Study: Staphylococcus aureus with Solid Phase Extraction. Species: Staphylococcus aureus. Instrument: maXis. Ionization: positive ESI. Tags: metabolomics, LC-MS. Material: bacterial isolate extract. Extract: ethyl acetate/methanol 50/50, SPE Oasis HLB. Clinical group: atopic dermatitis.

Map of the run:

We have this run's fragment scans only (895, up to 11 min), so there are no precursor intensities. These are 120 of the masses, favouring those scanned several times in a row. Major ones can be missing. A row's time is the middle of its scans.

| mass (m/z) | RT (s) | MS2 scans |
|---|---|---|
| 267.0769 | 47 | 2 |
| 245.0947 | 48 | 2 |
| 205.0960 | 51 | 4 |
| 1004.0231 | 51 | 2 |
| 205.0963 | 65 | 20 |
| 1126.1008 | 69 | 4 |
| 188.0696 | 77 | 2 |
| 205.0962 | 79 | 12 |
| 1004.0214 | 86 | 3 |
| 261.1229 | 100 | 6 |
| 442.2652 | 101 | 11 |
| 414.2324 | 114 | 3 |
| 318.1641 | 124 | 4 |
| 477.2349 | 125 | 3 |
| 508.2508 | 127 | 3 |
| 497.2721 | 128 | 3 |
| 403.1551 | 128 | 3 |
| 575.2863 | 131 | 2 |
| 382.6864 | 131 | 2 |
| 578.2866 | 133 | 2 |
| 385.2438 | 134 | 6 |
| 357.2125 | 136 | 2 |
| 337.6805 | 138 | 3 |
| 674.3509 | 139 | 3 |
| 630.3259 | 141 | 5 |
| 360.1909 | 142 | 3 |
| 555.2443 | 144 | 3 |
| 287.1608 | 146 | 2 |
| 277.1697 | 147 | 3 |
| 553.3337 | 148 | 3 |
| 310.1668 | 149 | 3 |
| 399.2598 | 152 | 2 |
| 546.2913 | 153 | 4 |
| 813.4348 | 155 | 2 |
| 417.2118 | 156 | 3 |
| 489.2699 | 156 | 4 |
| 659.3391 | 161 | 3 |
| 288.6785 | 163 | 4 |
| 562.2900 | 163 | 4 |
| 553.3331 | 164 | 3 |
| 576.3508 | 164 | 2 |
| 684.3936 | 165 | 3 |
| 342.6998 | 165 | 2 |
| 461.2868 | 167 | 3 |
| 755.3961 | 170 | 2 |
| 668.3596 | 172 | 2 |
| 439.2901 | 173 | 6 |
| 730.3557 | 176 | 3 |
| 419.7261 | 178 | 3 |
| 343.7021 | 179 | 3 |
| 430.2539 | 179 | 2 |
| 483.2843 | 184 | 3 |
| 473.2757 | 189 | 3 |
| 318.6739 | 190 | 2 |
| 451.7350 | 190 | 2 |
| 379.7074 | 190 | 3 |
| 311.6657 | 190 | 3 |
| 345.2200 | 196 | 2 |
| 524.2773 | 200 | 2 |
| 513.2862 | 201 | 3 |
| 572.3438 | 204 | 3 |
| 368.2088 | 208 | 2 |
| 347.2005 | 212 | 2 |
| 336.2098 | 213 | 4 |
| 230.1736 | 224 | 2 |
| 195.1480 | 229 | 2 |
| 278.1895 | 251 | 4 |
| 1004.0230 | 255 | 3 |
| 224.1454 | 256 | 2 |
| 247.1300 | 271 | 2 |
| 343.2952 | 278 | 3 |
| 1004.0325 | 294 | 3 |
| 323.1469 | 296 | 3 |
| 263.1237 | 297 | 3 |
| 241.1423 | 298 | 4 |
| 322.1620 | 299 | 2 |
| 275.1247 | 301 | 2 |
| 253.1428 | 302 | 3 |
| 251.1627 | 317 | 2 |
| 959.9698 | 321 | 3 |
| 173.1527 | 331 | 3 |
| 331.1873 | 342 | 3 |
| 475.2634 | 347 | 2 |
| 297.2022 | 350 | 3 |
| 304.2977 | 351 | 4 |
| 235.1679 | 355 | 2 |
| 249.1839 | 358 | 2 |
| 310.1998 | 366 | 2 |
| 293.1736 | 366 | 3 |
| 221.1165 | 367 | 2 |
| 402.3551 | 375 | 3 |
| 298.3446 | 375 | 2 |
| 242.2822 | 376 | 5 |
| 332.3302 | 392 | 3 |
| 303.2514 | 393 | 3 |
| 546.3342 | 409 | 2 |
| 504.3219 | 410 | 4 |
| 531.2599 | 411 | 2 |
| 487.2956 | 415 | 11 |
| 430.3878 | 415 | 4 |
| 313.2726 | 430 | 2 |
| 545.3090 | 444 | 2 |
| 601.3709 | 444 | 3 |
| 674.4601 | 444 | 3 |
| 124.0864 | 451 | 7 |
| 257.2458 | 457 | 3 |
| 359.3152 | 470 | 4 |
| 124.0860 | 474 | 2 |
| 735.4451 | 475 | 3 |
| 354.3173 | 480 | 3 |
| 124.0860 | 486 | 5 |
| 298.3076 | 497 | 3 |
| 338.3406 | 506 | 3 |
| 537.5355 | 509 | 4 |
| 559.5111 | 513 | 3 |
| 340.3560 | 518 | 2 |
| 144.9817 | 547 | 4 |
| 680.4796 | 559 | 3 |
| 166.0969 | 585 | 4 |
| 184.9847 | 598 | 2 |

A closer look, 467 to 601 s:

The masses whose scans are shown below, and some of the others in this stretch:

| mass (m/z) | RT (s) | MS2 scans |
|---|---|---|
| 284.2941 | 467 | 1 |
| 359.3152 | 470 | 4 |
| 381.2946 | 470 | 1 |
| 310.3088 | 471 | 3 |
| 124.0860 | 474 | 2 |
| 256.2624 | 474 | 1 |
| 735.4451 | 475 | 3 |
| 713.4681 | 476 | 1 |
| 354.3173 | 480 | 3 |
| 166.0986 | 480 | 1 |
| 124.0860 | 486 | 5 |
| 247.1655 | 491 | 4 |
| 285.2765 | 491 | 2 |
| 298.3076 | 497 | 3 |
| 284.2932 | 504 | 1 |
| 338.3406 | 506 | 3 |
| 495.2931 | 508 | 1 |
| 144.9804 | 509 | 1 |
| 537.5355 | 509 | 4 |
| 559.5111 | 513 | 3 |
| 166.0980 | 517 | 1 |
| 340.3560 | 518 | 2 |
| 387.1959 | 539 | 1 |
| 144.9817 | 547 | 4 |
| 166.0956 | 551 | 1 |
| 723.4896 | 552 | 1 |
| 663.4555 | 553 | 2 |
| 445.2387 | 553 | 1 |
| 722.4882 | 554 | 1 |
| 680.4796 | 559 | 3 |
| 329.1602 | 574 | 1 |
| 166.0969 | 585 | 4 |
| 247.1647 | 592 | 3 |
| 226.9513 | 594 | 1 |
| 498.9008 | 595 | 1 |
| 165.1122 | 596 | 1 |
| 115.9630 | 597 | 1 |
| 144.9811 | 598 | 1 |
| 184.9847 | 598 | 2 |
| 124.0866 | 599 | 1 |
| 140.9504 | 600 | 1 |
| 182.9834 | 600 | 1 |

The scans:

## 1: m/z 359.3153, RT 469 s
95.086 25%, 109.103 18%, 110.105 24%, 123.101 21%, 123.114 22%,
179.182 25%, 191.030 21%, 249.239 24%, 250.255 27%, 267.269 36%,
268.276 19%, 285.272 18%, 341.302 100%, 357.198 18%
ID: Tentatively the lipid MG 18:0 (C21H42O4, [M+H]+). Some main peaks are unassigned, so the spectrum may be mixed.

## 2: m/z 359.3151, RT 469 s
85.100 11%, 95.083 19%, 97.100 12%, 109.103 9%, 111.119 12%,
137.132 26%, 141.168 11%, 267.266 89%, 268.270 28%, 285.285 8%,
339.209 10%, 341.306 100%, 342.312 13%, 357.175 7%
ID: Likely the lipid MG 18:0 (C21H42O4, [M+H]+). Confidence 0.74.
Fragment ions: 85.100 C6H13+ | 95.083 C7H11+ | 97.100 C7H13+ | 137.132 C10H17+ | 267.266 C18H35O+ (C3H8O3 lost) | 341.306 C21H41O3+ (H2O lost)

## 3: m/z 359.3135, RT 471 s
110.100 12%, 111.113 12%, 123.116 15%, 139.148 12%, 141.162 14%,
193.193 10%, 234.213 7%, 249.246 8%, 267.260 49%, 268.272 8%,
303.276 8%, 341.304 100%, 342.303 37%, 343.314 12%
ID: Tentatively the lipid MG 18:0 (C21H42O4, [M+H]+). A better scan would help confirm this. Confidence 0.62.
Fragment ions: 123.116 C9H15+ | 139.148 C10H19+ | 141.162 C10H21+ | 193.193 C14H25+ | 341.304 C21H41O3+ (H2O lost)

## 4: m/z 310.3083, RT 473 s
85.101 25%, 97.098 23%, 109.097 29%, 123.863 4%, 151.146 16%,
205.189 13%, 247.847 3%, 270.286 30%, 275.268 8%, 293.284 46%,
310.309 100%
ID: Best ion formula, uncertain: C20H40NO+.

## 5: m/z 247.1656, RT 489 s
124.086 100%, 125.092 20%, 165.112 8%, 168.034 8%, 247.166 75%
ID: Best ion formula, uncertain: C12H19N6+. A better scan would help confirm this. Confidence 0.83.
Fragment ions: 124.086 C6H10N3+ | 165.112 C8H13N4+ (C4H6N2 lost) | 247.166 C12H19N6+ precursor

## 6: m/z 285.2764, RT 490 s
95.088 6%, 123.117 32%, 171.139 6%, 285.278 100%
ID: Best ion formula, uncertain: C18H37O2+. Confidence 0.84.
Fragment ions: 123.117 C9H15+ | 171.139 C10H19O2+ | 285.278 C18H37O2+ precursor
Ranked candidates for C18H36O2 [M+H]+: 1,1-dimethoxyhexadec-7-ene, CCCCCCCCC=CCCCCCC(OC)OC 0.13 | octadec-6-ene-1,8-diol, CCCCCCCCCCC(O)C=CCCCCCO 0.05 | 18-hydroxyoctadecan-7-one, CCCCCCC(=O)CCCCCCCCCCCO 0.04 | octadec-6-ene-5,8-diol, CCCCCCCCCCC(O)C=CC(O)CCCC 0.04 | not listed 0.74

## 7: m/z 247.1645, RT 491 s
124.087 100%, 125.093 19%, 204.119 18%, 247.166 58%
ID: Best ion formula, uncertain: C12H19N6+. A better scan would help confirm this. Confidence 0.84.
Fragment ions: 124.087 C6H10N3+ | 247.166 C12H19N6+ precursor

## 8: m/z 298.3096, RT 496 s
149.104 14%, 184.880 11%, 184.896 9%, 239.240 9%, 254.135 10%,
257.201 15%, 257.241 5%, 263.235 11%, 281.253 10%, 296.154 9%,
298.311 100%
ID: Best ion formula, uncertain: C19H40NO+.

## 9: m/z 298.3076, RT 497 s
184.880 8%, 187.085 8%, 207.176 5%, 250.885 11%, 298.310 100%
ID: Best ion formula, uncertain: C19H40NO+.

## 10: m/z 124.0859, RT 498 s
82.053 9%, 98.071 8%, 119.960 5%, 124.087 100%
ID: Ion C6H10N3+, likely [M+H]+ of C6H9N3; structure open. Confidence 0.91.
Fragment ions: 98.071 C4H8N3+ (C2H2 lost) | 124.087 C6H10N3+ precursor
Ranked candidates for C6H9N3 [M+H]+: Ampyzine, CN(C)c1cnccn1 0.35 | 2,3,5,6-tetrahydroimidazo[1,2-a]pyrimidine, C1=NC2=NCCN2CC1 0.07 | not listed 0.58

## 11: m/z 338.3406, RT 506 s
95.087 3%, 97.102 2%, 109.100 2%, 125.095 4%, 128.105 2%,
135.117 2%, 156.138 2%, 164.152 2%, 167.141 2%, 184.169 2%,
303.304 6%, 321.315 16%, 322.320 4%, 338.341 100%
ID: Likely the lipid FA 22:1 amide (C22H43NO, [M+H]+). Confidence 0.90.
Fragment ions: 97.102 C7H13+ | 109.100 C8H13+ | 125.095 C8H13O+ | 135.117 C10H15+ | 156.138 C9H18NO+ | 167.141 C11H19O+ | 184.169 C11H22NO+ | 303.304 C22H39+ (H2O + NH3 lost) | 321.315 C22H41O+ (NH3 lost) | 338.341 C22H44NO+ precursor

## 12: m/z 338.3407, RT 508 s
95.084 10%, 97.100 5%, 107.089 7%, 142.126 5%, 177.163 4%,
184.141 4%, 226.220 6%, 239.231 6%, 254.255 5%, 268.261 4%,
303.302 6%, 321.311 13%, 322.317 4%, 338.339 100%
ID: Tentatively the lipid FA 22:1 amide (C22H43NO, [M+H]+).

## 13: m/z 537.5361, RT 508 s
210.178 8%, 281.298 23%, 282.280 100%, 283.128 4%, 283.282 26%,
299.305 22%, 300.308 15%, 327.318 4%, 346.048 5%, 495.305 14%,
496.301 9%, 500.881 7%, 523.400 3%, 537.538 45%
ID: Tentatively N-[2-(hexadecanoylamino)ethyl]hexadecanamide, CCCCCCCCCCCCCCCC(=O)NCCNC(=O)CCCCCCCCCCCCCCC or a related isomer (C34H68N2O2, [M+H]+). A better scan would help confirm this. Confidence 0.63.
Fragment ions: 282.280 C18H36NO+ | 299.305 C18H39N2O+ | 537.538 C34H69N2O2+ precursor

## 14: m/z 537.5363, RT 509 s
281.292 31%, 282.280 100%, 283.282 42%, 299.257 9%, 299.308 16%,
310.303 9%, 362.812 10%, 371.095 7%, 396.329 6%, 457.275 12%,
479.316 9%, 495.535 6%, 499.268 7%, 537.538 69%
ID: Tentatively N-[2-(hexadecanoylamino)ethyl]hexadecanamide, CCCCCCCCCCCCCCCC(=O)NCCNC(=O)CCCCCCCCCCCCCCC or a related isomer (C34H68N2O2, [M+H]+). Confidence 0.68.
Fragment ions: 281.292 C18H37N2+ | 282.280 C18H36NO+ | 299.308 C18H39N2O+ | 537.538 C34H69N2O2+ precursor

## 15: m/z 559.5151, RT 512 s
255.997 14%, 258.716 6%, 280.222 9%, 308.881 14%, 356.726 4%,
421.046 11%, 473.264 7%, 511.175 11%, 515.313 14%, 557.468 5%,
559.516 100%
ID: The ion is C34H68N2NaO2+. Another ion of the same compound would help confirm this.

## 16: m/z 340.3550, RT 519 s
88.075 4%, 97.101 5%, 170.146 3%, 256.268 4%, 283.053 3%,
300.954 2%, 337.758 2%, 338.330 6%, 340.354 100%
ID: The ion is C22H46NO+. A better scan would help confirm this.

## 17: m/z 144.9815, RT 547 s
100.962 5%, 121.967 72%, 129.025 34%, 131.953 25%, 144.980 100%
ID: Best ion formula, uncertain: C2H7ClO3P+. Some main peaks are unassigned, so the spectrum may be mixed.

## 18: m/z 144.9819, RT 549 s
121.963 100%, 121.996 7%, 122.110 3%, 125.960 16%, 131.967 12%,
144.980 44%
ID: Best ion formula, uncertain: C5H2N2NaS+. A better scan would help confirm this. Some main peaks are unassigned, so the spectrum may be mixed.

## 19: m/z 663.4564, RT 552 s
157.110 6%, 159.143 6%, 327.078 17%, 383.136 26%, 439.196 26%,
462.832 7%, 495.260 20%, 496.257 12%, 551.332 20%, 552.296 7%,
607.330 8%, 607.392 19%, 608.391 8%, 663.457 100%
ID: Ion C42H64O4P+, likely [M+H]+ of C42H63O4P; structure open.

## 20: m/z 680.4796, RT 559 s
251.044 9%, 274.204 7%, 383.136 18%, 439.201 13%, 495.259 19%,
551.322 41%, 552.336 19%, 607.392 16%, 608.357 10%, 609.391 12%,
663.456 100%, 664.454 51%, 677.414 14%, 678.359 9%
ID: Best ion formula, uncertain: C42H67NO4P+. Confidence 0.58.
Fragment ions: 251.044 C12H12O4P+ | 383.136 C22H24O4P+ | 439.201 C26H32O4P+ | 495.259 C30H40O4P+ | 551.322 C34H48O4P+ | 607.392 C38H56O4P+ (C4H11N lost) | 663.456 C42H64O4P+ (NH3 lost) | 664.454 C41H63NO4P+ (CH4 lost)

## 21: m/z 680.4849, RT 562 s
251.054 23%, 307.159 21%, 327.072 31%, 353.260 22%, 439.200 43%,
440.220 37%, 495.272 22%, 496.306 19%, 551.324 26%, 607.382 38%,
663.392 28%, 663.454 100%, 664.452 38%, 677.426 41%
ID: Best ion formula, uncertain: C42H67NO4P+. A better scan would help confirm this. Confidence 0.73.
Fragment ions: 439.200 C26H32O4P+ | 551.324 C34H48O4P+ | 663.454 C42H64O4P+ (NH3 lost) | 664.452 C41H63NO4P+ (CH4 lost)

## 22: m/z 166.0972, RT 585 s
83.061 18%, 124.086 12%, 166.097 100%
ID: Ion C8H12N3O+, likely [M+H]+ of C8H11N3O; structure open. A better scan would help confirm this. Confidence 0.89.
Fragment ions: 83.061 C4H7N2+ (C4H5NO lost) | 124.086 C6H10N3+ (C2H2O lost) | 166.097 C8H12N3O+ precursor

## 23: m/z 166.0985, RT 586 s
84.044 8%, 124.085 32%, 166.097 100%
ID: Best ion formula, uncertain: C8H12N3O+. A better scan would help confirm this.

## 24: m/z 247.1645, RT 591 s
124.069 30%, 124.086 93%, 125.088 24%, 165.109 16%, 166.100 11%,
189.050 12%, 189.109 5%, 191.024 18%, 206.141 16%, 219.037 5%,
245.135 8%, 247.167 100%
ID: The ion is C12H19N6+. A better scan would help confirm this.

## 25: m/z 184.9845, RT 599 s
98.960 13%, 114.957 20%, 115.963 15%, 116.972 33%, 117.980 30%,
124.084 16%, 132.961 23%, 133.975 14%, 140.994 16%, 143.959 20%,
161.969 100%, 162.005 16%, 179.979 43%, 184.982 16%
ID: Reads as inorganic or metal-containing ion. A better scan would help confirm this. Confidence 0.78.

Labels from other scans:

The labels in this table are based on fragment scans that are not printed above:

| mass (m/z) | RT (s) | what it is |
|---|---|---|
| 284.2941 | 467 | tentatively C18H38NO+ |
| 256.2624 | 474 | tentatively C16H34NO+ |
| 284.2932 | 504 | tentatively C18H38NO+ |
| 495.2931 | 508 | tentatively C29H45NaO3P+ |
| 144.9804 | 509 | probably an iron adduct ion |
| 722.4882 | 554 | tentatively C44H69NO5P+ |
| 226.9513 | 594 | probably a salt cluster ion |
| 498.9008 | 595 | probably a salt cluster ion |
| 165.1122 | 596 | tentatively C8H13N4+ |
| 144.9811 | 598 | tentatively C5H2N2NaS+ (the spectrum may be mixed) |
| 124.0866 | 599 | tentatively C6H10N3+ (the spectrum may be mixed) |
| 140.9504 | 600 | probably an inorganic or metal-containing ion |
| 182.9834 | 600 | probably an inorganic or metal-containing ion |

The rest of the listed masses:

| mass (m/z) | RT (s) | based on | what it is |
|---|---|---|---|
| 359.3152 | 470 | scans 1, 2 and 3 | likely MG 18:0, C21H42O4 [M+H]+ |
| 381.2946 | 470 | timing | probably [M+Na]+ of the molecule that gives 359.3152 (likely MG 18:0) |
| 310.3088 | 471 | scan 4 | tentatively C20H40NO+ |
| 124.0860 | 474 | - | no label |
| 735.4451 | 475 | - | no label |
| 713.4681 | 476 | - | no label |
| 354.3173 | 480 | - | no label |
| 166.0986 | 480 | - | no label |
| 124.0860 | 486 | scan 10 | probably C6H9N3 [M+H]+ |
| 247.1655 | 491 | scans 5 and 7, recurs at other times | tentatively C12H19N6+ (perhaps background, or a peak's tail) |
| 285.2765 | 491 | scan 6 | tentatively C18H37O2+ |
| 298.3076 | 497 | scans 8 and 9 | tentatively C19H40NO+ |
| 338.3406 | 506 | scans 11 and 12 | likely FA 22:1 amide, C22H43NO [M+H]+, usually a lab contaminant |
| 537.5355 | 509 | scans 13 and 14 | tentatively N-[2-(hexadecanoylamino)ethyl]hexadecanamide or an isomer, C34H68N2O2 [M+H]+, usually a lab contaminant |
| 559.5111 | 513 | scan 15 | probably C34H68N2NaO2+ |
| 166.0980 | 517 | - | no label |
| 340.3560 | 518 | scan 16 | probably C22H46NO+ |
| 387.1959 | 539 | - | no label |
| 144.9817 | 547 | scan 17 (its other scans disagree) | tentatively C2H7ClO3P+ (the spectrum may be mixed) |
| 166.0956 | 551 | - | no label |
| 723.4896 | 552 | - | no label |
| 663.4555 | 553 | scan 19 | probably C42H63O4P [M+H]+ |
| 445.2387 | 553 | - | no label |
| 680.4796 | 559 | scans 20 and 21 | tentatively C42H67NO4P+ |
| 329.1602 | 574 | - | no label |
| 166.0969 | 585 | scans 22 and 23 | probably C8H11N3O [M+H]+ |
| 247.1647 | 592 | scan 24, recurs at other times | probably C12H19N6+ (perhaps background, or a peak's tail) |
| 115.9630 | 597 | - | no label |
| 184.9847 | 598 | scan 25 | probably an inorganic or metal-containing ion |

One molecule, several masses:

- At 470 s, 2 masses probably come from one molecule, likely MG 18:0 (C21H42O4): 359.3152 [M+H]+ and 381.2946 [M+Na]+.